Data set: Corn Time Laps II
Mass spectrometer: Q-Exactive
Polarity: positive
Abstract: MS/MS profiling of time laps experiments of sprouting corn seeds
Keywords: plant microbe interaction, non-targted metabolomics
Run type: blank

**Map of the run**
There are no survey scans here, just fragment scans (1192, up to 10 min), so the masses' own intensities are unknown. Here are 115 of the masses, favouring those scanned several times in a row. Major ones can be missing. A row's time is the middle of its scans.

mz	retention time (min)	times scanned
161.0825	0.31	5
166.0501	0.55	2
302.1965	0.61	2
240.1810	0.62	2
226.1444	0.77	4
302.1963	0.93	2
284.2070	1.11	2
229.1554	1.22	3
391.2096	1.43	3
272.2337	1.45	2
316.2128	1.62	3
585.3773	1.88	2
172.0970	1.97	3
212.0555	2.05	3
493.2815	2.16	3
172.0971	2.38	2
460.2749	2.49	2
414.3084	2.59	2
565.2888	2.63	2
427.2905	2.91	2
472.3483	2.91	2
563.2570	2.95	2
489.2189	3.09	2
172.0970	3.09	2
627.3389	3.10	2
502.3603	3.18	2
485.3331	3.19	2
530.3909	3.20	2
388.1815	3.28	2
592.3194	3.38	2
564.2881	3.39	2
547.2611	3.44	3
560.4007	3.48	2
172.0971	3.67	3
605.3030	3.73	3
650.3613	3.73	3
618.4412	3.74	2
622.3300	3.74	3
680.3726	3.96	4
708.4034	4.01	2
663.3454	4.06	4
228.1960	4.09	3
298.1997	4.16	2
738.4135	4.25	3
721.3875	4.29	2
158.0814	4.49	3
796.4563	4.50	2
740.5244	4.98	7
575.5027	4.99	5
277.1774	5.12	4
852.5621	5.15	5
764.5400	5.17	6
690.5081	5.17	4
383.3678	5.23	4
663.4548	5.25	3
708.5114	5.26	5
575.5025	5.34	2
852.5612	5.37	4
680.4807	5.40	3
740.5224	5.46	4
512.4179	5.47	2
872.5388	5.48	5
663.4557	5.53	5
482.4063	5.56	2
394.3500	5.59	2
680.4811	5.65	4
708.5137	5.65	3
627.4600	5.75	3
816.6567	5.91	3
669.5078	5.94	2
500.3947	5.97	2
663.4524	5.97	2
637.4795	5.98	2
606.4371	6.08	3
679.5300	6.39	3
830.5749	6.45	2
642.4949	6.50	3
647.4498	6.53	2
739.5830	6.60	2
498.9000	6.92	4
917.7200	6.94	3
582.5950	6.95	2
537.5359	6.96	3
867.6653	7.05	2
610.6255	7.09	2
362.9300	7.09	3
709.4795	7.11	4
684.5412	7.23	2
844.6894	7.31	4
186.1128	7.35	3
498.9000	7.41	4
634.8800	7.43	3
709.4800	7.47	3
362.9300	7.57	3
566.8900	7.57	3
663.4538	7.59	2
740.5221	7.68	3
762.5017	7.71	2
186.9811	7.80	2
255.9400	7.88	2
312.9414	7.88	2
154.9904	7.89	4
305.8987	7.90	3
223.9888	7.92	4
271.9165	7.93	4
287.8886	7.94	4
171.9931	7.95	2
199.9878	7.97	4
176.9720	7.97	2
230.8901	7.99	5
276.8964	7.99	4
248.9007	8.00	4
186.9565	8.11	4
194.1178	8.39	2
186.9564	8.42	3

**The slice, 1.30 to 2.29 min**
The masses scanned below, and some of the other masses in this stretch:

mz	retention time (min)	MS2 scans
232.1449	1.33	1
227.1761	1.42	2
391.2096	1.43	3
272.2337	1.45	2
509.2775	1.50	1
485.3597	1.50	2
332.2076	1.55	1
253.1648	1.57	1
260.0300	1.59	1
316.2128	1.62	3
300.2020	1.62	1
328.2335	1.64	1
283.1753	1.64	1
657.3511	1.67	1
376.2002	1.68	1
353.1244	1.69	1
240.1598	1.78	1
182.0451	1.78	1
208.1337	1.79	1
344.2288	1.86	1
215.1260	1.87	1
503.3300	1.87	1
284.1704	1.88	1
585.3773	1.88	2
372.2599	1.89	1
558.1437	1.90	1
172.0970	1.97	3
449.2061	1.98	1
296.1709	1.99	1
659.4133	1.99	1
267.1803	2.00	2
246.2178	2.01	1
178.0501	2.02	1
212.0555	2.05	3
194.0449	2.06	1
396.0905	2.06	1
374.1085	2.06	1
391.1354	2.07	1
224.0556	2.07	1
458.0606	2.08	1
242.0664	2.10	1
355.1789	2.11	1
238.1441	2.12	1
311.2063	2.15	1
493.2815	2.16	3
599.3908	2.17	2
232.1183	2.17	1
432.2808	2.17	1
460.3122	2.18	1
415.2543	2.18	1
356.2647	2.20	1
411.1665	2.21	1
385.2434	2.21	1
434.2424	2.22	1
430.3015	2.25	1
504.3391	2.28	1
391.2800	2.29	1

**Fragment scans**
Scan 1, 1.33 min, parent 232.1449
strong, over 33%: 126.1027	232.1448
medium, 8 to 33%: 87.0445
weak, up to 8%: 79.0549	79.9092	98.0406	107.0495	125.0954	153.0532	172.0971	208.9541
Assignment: Likely formula C13H17N3O ([M+H]+, ion C13H18N3O+). Confidence 0.76.
Peak formulas, by exact mass:
  m/z 232.1448 C13H18N3O+ precursor
  m/z 126.1027 C6H12N3+
  m/z 107.0495 C7H7O+

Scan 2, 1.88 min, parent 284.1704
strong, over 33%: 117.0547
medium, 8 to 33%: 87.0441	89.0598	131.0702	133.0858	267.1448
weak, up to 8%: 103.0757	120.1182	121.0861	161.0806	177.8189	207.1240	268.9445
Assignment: Tentatively COC(=O)COCCOCCOCCOCCO (C11H22O7, [M+NH4]+). Confidence 0.69. Class: Carboxylic acids and derivatives.
Peak formulas, by exact mass:
  m/z 267.1448 C11H23O7+
  m/z 207.1240 C9H19O5+
  m/z 133.0858 C6H13O3+
  m/z 131.0702 C6H11O3+
  m/z 117.0547 C5H9O3+
  m/z 103.0757 C5H11O2+
  m/z 89.0598 C4H9O2+
  m/z 87.0441 C4H7O2+
Possible structures for C11H22O7 [M+NH4]+ (probability):
  69% COC(=O)COCCOCCOCCOCCO
  31% not listed

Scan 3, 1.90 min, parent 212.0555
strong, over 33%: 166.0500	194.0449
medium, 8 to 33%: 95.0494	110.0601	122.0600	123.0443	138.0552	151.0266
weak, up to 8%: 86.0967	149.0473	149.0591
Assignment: Ion formula C9H10NO5+; adduct and structure open. Confidence 1.00. Class: Benzoxazines.
Peak formulas, by exact mass:
  m/z 194.0449 C9H8NO4+
  m/z 166.0500 C8H8NO3+
  m/z 151.0266 C7H5NO3+•
  m/z 138.0552 C7H8NO2+
  m/z 123.0443 C7H7O2+
  m/z 122.0600 C7H8NO+
  m/z 110.0601 C6H8NO+
  m/z 95.0494 C6H7O+

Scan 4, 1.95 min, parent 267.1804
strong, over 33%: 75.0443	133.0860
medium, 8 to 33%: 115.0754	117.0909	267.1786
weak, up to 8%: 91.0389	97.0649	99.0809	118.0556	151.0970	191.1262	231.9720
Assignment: Likely formula C12H26O6 ([M+H]+, ion C12H27O6+). Confidence 0.97.
Peak formulas, by exact mass:
  m/z 267.1786 C12H27O6+ precursor
  m/z 133.0860 C6H13O3+
  m/z 117.0909 C6H13O2+
  m/z 115.0754 C6H11O2+
  m/z 97.0649 C6H9O+
  m/z 91.0389 C3H7O3+
  m/z 75.0443 C3H7O2+
Possible structures for C12H26O6 [M+H]+ (probability):
  17% 1-[2,3-bis(2-hydroxypropoxy)propoxy]propan-2-ol, CC(O)COCC(COCC(C)O)OCC(C)O
  7% CC(O)COCC(O)COCC(C)OCC(C)O (in silico)
  4% 3-[2,3-bis(3-hydroxypropoxy)propoxy]propan-1-ol, OCCCOCC(COCCCO)OCCCO
  4% 2-[2,3-bis(2-hydroxypropoxy)propoxy]propan-1-ol, CC(O)COCC(COC(C)CO)OCC(C)O
  68% not listed

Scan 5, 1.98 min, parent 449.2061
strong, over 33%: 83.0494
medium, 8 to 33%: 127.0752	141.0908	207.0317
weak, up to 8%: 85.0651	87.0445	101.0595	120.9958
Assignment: Tentative composition C17H37O11S+. Confidence 0.68.
Peak formulas, by exact mass:
  m/z 207.0317 C7H11O5S+
  m/z 141.0908 C8H13O2+
  m/z 127.0752 C7H11O2+
  m/z 120.9958 C3H5O3S+
  m/z 101.0595 C5H9O2+
  m/z 87.0445 C4H7O2+
  m/z 85.0651 C5H9O+
  m/z 83.0494 C5H7O+
Possible structures for C17H36O11S [M+H]+ (probability):
  10% CC(O)COCC(COCC(C)O)(COCC(C)O)COCC(O)CS(=O)(=O)O (in silico)
  90% not listed

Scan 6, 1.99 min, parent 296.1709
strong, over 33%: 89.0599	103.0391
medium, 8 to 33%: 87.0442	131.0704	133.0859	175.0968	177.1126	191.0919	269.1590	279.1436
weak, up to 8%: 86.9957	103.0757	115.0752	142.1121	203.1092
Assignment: Tentatively 1,4,7,10,13,16-hexaoxacyclooctadecan-2-one, O=C1COCCOCCOCCOCCOCCO1 (C12H22O7, [M+NH4]+). Confidence 0.64.
Peak formulas, by exact mass:
  m/z 279.1436 C12H23O7+
  m/z 269.1590 C11H25O7+
  m/z 191.0919 C8H15O5+
  m/z 177.1126 C8H17O4+
  m/z 175.0968 C8H15O4+
  m/z 133.0859 C6H13O3+
  m/z 131.0704 C6H11O3+
  m/z 115.0752 C6H11O2+
  m/z 103.0757 C5H11O2+
  m/z 103.0391 C4H7O3+
  m/z 89.0599 C4H9O2+
  m/z 87.0442 C4H7O2+
Possible structures for C12H22O7 [M+NH4]+ (probability):
  64% 1,4,7,10,13,16-hexaoxacyclooctadecan-2-one, O=C1COCCOCCOCCOCCOCCO1
  36% not listed

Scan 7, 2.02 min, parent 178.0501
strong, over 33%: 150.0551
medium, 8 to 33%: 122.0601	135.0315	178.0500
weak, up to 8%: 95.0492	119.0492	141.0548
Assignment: Ion formula C9H8NO3+; adduct and structure open. Confidence 1.00.
Peak formulas, by exact mass:
  m/z 178.0500 C9H8NO3+ precursor
  m/z 150.0551 C8H8NO2+
  m/z 122.0601 C7H8NO+
  m/z 119.0492 C8H7O+
  m/z 95.0492 C6H7O+

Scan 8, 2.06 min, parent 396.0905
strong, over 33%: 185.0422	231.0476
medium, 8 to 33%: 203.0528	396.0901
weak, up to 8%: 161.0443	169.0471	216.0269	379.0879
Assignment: [M+Na]+ of C15H19NO10; probably DIMBOA + O-Hex, COc1ccc2c(c1)OC(OC1OC(CO)C(O)C(O)C1O)C(=O)N2O or a near isomer. Confidence 0.86.
Peak formulas, by exact mass:
  m/z 396.0901 C15H19NNaO10+ precursor
  m/z 231.0476 C7H12NaO7+
  m/z 203.0528 C6H12NaO6+
  m/z 185.0422 C6H10NaO5+

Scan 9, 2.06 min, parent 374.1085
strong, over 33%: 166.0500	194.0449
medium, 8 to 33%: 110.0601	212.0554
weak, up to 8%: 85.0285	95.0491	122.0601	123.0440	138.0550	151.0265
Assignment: Elutes with scan 8, and the two masses fit one molecule, C15H19NO10, as [M+Na]+ there and [M+H]+ here. Level 3: C15H19NO10 | [M+H]+ | DIMBOA + O-Hex or isomer | COc1ccc2c(c1)OC(OC1OC(CO)C(O)C(O)C1O)C(=O)N2O.
Peak formulas, by exact mass:
  m/z 212.0554 C9H10NO5+
  m/z 194.0449 C9H8NO4+
  m/z 166.0500 C8H8NO3+
  m/z 138.0550 C7H8NO2+
  m/z 122.0601 C7H8NO+
  m/z 110.0601 C6H8NO+
  m/z 95.0491 C6H7O+
  m/z 85.0285 C4H5O2+

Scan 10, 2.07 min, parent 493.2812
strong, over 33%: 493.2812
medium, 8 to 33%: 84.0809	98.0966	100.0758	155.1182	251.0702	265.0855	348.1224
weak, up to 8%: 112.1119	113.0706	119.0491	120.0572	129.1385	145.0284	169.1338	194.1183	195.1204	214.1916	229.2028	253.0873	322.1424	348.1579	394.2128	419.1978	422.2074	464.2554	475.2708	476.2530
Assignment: Likely formula C28H36N4O4 ([M+H]+, ion C28H37N4O4+). Confidence 0.98.
Peak formulas, by exact mass:
  m/z 493.2812 C28H37N4O4+ precursor
  m/z 476.2530 C28H34N3O4+
  m/z 475.2708 C28H35N4O3+
  m/z 464.2554 C27H34N3O4+
  m/z 422.2074 C24H28N3O4+
  m/z 419.1978 C25H27N2O4+
  m/z 394.2128 C23H28N3O3+
  m/z 348.1224 C21H18NO4+
  m/z 265.0855 C17H13O3+
  m/z 253.0873 C16H13O3+
  m/z 251.0702 C16H11O3+
  m/z 229.2028 C11H25N4O+
  m/z 214.1916 C11H24N3O+
  m/z 194.1183 C11H16NO2+
  m/z 169.1338 C9H17N2O+
  m/z 155.1182 C8H15N2O+
  m/z 145.0284 C9H5O2+
  m/z 129.1385 C7H17N2+
  m/z 120.0572 C8H8O+•
  m/z 119.0491 C8H7O+
  m/z 113.0706 C5H9N2O+
  m/z 112.1119 C7H14N+
  m/z 100.0758 C5H10NO+
  m/z 98.0966 C6H12N+
  m/z 84.0809 C5H10N+
Possible structures for C28H36N4O4 [M+H]+ (probability):
  28% O=C1C2c3cc(ccc3OC2c2ccc(O)cc2)C2CC(O)=NCCCN1CCCCNCCCN2
  17% O=C1CC2NCCCNCCCCN(CCCN1)C(=O)C=Cc1ccc(O)c(c1)Oc1ccc2cc1
  5% O=C1CC2NCCCCNCCCN(CCCN1)C(=O)C1c3cc2ccc3OC1c1ccc(O)cc1
  4% O=C1CC2NCCCNCCCCN(CCCN1)C(=O)C1c3c(cccc32)OC1c1ccc(O)cc1
  46% not listed

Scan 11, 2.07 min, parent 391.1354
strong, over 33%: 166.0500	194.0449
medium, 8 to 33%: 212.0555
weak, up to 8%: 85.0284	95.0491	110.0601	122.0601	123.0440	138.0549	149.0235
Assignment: Appears at about the same time as scan 8, and the two masses fit one molecule, C15H19NO10, as [M+Na]+ there and [M+NH4]+ here. DIMBOA + O-Hex, COc1ccc2c(c1)OC(OC1OC(CO)C(O)C(O)C1O)C(=O)N2O or a close isomer (C15H19NO10, [M+NH4]+). Confidence 0.90.
Peak formulas, by exact mass:
  m/z 212.0555 C9H10NO5+
  m/z 194.0449 C9H8NO4+
  m/z 166.0500 C8H8NO3+
  m/z 149.0235 C8H5O3+
  m/z 138.0549 C7H8NO2+
  m/z 123.0440 C7H7O2+
  m/z 110.0601 C6H8NO+

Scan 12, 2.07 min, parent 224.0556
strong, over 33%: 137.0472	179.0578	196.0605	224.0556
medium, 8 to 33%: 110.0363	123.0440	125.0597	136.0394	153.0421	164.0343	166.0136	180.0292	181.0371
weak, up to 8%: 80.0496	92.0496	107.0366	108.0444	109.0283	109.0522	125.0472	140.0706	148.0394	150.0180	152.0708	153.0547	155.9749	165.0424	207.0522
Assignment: Ion formula C10H10NO5+; adduct and structure open. Confidence 1.00.
Peak formulas, by exact mass:
  m/z 224.0556 C10H10NO5+ precursor
  m/z 196.0605 C9H10NO4+
  m/z 181.0371 C8H7NO4+•
  m/z 180.0292 C8H6NO4+
  m/z 179.0578 C9H9NO3+•
  m/z 166.0136 C7H4NO4+
  m/z 164.0343 C8H6NO3+
  m/z 153.0547 C8H9O3+
  m/z 153.0421 C7H7NO3+•
  m/z 148.0394 C8H6NO2+
  m/z 137.0472 C7H7NO2+•
  m/z 136.0394 C7H6NO2+
  m/z 125.0597 C7H9O2+
  m/z 123.0440 C7H7O2+
  m/z 110.0363 C6H6O2+•
  m/z 92.0496 C6H6N+
  m/z 80.0496 C5H6N+

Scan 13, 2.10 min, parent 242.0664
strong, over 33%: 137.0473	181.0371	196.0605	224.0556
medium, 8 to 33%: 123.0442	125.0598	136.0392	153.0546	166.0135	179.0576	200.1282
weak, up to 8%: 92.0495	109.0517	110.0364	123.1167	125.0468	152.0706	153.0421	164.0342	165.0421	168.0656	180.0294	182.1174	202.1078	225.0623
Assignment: Likely formula C10H11NO6 ([M+H]+, ion C10H12NO6+). Confidence 0.99.
Peak formulas, by exact mass:
  m/z 224.0556 C10H10NO5+
  m/z 196.0605 C9H10NO4+
  m/z 181.0371 C8H7NO4+•
  m/z 180.0294 C8H6NO4+
  m/z 179.0576 C9H9NO3+•
  m/z 168.0656 C8H10NO3+
  m/z 166.0135 C7H4NO4+
  m/z 164.0342 C8H6NO3+
  m/z 153.0546 C8H9O3+
  m/z 137.0473 C7H7NO2+•
  m/z 136.0392 C7H6NO2+
  m/z 125.0598 C7H9O2+
  m/z 123.0442 C7H7O2+
Possible structures for C10H11NO6 [M+H]+ (probability):
  15% 2,4-Dihydroxy-7,8-dimethoxy-2H-1,4-benzoxazin-3(4H)-one, COc1ccc2c(c1OC)OC(O)C(=O)N2O
  8% 2,4-Dihydroxy-6,7-dimethoxy-2H-1,4-benzoxazin-3(4H)-one, COc1cc2c(cc1OC)N(O)C(=O)C(O)O2
  4% COc1cc(CC(=O)O)c([N+](=O)[O-])cc1OC
  73% not listed

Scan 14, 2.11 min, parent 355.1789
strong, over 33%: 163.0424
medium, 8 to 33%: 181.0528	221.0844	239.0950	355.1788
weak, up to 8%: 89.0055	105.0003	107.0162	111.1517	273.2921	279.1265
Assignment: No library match. Tentative formulas, best first: C15H31O7S+ 0.24.

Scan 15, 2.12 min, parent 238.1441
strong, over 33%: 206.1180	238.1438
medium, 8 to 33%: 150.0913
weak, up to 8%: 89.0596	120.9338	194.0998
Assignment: Ion formula C13H20NO3+; adduct and structure open. Confidence 0.99.
Peak formulas, by exact mass:
  m/z 238.1438 C13H20NO3+ precursor
  m/z 206.1180 C12H16NO2+
  m/z 150.0913 C9H12NO+

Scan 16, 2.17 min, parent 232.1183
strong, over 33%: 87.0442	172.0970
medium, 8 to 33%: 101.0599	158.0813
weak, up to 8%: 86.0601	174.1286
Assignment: Likely formula C10H17NO5 ([M+H]+, ion C10H18NO5+). Confidence 0.98.
Peak formulas, by exact mass:
  m/z 172.0970 C8H14NO3+
  m/z 158.0813 C7H12NO3+
  m/z 101.0599 C5H9O2+
  m/z 87.0442 C4H7O2+
  m/z 86.0601 C4H8NO+
Possible structures for C10H17NO5 [M+H]+ (probability):
  32% 2-[acetyl(2-acetyloxyethyl)amino]ethyl acetate, CC(=O)OCCN(CCOC(C)=O)C(C)=O
  68% not listed

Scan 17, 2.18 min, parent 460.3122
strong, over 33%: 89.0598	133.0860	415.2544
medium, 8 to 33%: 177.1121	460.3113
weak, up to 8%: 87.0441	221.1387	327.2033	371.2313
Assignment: Tentatively PEG-10EO, CCOCCOCCOCCOCCOCCOCCOCCOCCOCCO (C20H42O10, [M+NH4]+). Confidence 0.54. Class: Organooxygen compounds.
Peak formulas, by exact mass:
  m/z 460.3113 C20H46NO10+ precursor
  m/z 415.2544 C18H39O10+
  m/z 327.2033 C14H31O8+
  m/z 177.1121 C8H17O4+
  m/z 133.0860 C6H13O3+
  m/z 89.0598 C4H9O2+
Possible structures for C20H42O10 [M+NH4]+ (probability):
  54% PEG-10EO, CCOCCOCCOCCOCCOCCOCCOCCOCCOCCO
  46% not listed

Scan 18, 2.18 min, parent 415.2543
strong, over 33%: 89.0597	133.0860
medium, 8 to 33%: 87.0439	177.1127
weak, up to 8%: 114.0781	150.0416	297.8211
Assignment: [M+H]+ of C18H38O10: Nonaethylene glycol, OCCOCCOCCOCCOCCOCCOCCOCCOCCO. Confidence 0.92. Class: Organooxygen compounds.
Peak formulas, by exact mass:
  m/z 177.1127 C8H17O4+ from *CCOCCOCCOCCO
  m/z 133.0860 C6H13O3+ from *CCOCCOCCO
  m/z 89.0597 C4H9O2+ from *CCOCCO
  m/z 87.0439 C4H7O2+
Possible structures for C18H38O10 [M+H]+ (probability):
  92% Nonaethylene glycol, OCCOCCOCCOCCOCCOCCOCCOCCOCCO
  8% not listed

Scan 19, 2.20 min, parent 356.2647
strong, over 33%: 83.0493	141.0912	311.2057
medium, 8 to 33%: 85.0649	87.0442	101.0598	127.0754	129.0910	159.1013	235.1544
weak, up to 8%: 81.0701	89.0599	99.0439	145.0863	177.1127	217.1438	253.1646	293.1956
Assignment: Likely formula C16H34O7 ([M+NH4]+, ion C16H38NO7+). Confidence 0.80.
Peak formulas, by exact mass:
  m/z 311.2057 C14H31O7+
  m/z 293.1956 C14H29O6+
  m/z 177.1127 C8H17O4+
  m/z 159.1013 C8H15O3+
  m/z 141.0912 C8H13O2+
  m/z 129.0910 C7H13O2+
  m/z 127.0754 C7H11O2+
  m/z 101.0598 C5H9O2+
  m/z 99.0439 C5H7O2+
  m/z 87.0442 C4H7O2+
  m/z 85.0649 C5H9O+
  m/z 83.0493 C5H7O+

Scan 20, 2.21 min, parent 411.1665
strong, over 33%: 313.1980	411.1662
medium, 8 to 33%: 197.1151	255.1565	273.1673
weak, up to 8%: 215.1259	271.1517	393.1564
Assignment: Tentative composition C15H32NaO9S+. Confidence 0.65.
Peak formulas, by exact mass:
  m/z 411.1662 C15H32NaO9S+ precursor
  m/z 313.1980 C15H30NaO5+
  m/z 273.1673 C12H26NaO5+
  m/z 271.1517 C12H24NaO5+
  m/z 255.1565 C12H24NaO4+
  m/z 197.1151 C9H18NaO3+

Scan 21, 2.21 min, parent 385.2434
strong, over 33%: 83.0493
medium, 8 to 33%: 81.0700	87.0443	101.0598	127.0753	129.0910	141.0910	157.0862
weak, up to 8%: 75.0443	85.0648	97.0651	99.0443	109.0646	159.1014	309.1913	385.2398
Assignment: Likely formula C17H36O9 ([M+H]+, ion C17H37O9+). Confidence 0.83.
Peak formulas, by exact mass:
  m/z 385.2398 C17H37O9+ precursor
  m/z 159.1014 C8H15O3+
  m/z 157.0862 C8H13O3+
  m/z 141.0910 C8H13O2+
  m/z 129.0910 C7H13O2+
  m/z 127.0753 C7H11O2+
  m/z 101.0598 C5H9O2+
  m/z 87.0443 C4H7O2+
  m/z 85.0648 C5H9O+
  m/z 83.0493 C5H7O+
  m/z 81.0700 C6H9+

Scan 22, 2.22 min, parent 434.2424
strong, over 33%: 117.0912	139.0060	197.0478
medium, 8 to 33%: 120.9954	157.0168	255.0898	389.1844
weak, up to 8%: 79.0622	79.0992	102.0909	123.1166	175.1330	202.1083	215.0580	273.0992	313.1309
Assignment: Tentative composition C17H40NO9S+. Confidence 0.65.
Peak formulas, by exact mass:
  m/z 389.1844 C15H33O9S+
  m/z 273.0992 C9H21O7S+
  m/z 215.0580 C6H15O6S+
  m/z 202.1083 C9H16NO4+
  m/z 197.0478 C6H13O5S+
  m/z 175.1330 C9H19O3+
  m/z 157.0168 C3H9O5S+
  m/z 139.0060 C3H7O4S+
  m/z 120.9954 C3H5O3S+
  m/z 117.0912 C6H13O2+

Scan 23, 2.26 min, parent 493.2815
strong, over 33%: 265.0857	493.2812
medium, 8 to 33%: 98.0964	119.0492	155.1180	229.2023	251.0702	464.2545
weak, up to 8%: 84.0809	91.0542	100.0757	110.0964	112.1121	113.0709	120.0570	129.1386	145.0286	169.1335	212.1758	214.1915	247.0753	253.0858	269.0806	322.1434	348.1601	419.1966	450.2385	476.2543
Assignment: Tentatively O=C1C2c3cc(ccc3OC2c2ccc(O)cc2)C2CC(O)=NCCCN1CCCCNCCCN2 or a related isomer (C28H36N4O4, [M+H]+). Confidence 0.52. Class: 2-arylbenzofuran flavonoids.
Peak formulas, by exact mass:
  m/z 493.2812 C28H37N4O4+ precursor
  m/z 476.2543 C28H34N3O4+
  m/z 464.2545 C27H34N3O4+
  m/z 450.2385 C26H32N3O4+
  m/z 419.1966 C25H27N2O4+
  m/z 348.1601 C22H22NO3+
  m/z 322.1434 C20H20NO3+
  m/z 265.0857 C17H13O3+
  m/z 253.0858 C16H13O3+
  m/z 251.0702 C16H11O3+
  m/z 229.2023 C11H25N4O+
  m/z 214.1915 C11H24N3O+
  m/z 212.1758 C11H22N3O+
  m/z 169.1335 C9H17N2O+
  m/z 155.1180 C8H15N2O+
  m/z 129.1386 C7H17N2+
  m/z 120.0570 C8H8O+•
  m/z 119.0492 C8H7O+
  m/z 113.0709 C5H9N2O+
  m/z 112.1121 C7H14N+
  m/z 100.0757 C5H10NO+
  m/z 98.0964 C6H12N+
  m/z 91.0542 C7H7+
  m/z 84.0809 C5H10N+
Possible structures for C28H36N4O4 [M+H]+ (probability):
  35% O=C1C2c3cc(ccc3OC2c2ccc(O)cc2)C2CC(O)=NCCCN1CCCCNCCCN2
  12% O=C1CC2NCCCNCCCCN(CCCN1)C(=O)C=Cc1ccc(O)c(c1)Oc1ccc2cc1
  11% O=C1CC2NCCCNCCCCN(CCCN1)C(=O)C1c3c(cccc32)OC1c1ccc(O)cc1
  6% O=C1CC2NCCCCNCCCN(CCCN1)C(=O)C1c3cc2ccc3OC1c1ccc(O)cc1
  36% not listed

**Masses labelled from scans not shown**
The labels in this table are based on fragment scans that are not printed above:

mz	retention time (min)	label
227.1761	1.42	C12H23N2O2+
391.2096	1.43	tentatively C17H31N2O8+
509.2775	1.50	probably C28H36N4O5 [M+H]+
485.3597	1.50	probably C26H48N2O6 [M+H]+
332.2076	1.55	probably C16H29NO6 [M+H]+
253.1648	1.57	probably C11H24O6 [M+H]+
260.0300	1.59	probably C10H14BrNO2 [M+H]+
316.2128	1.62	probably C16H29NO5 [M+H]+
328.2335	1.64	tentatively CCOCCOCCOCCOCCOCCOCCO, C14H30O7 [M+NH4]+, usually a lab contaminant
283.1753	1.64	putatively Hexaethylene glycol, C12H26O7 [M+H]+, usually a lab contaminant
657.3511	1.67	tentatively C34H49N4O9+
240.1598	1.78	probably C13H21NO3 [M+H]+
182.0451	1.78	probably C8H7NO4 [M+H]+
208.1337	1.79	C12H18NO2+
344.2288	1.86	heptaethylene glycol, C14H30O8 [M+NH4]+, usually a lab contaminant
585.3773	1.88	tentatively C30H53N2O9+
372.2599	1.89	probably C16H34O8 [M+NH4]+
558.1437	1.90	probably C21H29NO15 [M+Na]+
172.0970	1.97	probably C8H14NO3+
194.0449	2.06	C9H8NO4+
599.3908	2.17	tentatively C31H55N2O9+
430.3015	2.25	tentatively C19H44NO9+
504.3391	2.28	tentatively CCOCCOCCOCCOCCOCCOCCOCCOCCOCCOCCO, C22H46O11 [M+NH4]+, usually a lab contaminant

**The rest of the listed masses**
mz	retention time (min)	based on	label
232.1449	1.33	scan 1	probably C13H17N3O [M+H]+
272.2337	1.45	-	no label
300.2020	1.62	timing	probably [M+NH4]+ of the molecule that gives 283.1753 (putatively Hexaethylene glycol), usually a lab contaminant
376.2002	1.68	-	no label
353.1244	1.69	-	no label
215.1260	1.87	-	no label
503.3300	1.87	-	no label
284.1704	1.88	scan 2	tentatively COC(=O)COCCOCCOCCOCCO, C11H22O7 [M+NH4]+, usually a lab contaminant
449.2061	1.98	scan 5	tentatively C17H37O11S+
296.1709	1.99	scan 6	tentatively 1,4,7,10,13,16-hexaoxacyclooctadecan-2-one, C12H22O7 [M+NH4]+, usually a lab contaminant
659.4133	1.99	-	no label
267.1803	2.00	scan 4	probably C12H26O6 [M+H]+
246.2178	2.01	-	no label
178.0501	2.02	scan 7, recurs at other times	C9H8NO3+ (perhaps background, or a peak's tail)
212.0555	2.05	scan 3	C9H10NO5+
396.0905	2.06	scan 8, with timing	probably [M+Na]+ of the molecule that gives 391.1354 (DIMBOA + O-Hex or an isomer)
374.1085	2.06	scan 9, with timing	probably [M+H]+ of the molecule that gives 391.1354 (DIMBOA + O-Hex or an isomer)
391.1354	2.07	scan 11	DIMBOA + O-Hex or an isomer, C15H19NO10 [M+NH4]+
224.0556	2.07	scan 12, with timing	probably [M+H-H2O]+ of the molecule that gives 242.0664 (C10H11NO6)
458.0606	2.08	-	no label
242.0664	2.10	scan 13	probably C10H11NO6 [M+H]+
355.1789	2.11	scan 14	no label
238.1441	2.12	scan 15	C13H20NO3+
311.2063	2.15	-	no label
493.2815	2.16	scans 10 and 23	tentatively O=C1C2c3cc(ccc3OC2c2ccc(O)cc2)C2CC(O)=NCCCN1CCCCNCCCN2 or an isomer, C28H36N4O4 [M+H]+
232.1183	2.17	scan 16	probably C10H17NO5 [M+H]+
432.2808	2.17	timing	probably [M+NH4]+ of the molecule that gives 415.2543 (Nonaethylene glycol), usually a lab contaminant
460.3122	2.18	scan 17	tentatively PEG-10EO, C20H42O10 [M+NH4]+, usually a lab contaminant
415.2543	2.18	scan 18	Nonaethylene glycol, C18H38O10 [M+H]+, usually a lab contaminant
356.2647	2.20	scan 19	probably C16H34O7 [M+NH4]+
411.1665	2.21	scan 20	tentatively C15H32NaO9S+
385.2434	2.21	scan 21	probably C17H36O9 [M+H]+
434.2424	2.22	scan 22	tentatively C17H40NO9S+
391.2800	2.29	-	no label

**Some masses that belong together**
- At 1.64 min, 2 masses probably come from one molecule, putatively Hexaethylene glycol (C12H26O7), usually a lab contaminant: 283.1753 [M+H]+ and 300.2020 [M+NH4]+.
- At 2.07 min, 3 masses probably come from one molecule, DIMBOA + O-Hex or an isomer (C15H19NO10): 391.1354 [M+NH4]+, 374.1085 [M+H]+ and 396.0905 [M+Na]+.
- At 2.10 min, 2 masses probably come from one molecule, C10H11NO6: 242.0664 [M+H]+ and 224.0556 [M+H-H2O]+.
- At 2.18 min, 2 masses probably come from one molecule, Nonaethylene glycol (C18H38O10), usually a lab contaminant: 415.2543 [M+H]+ and 432.2808 [M+NH4]+.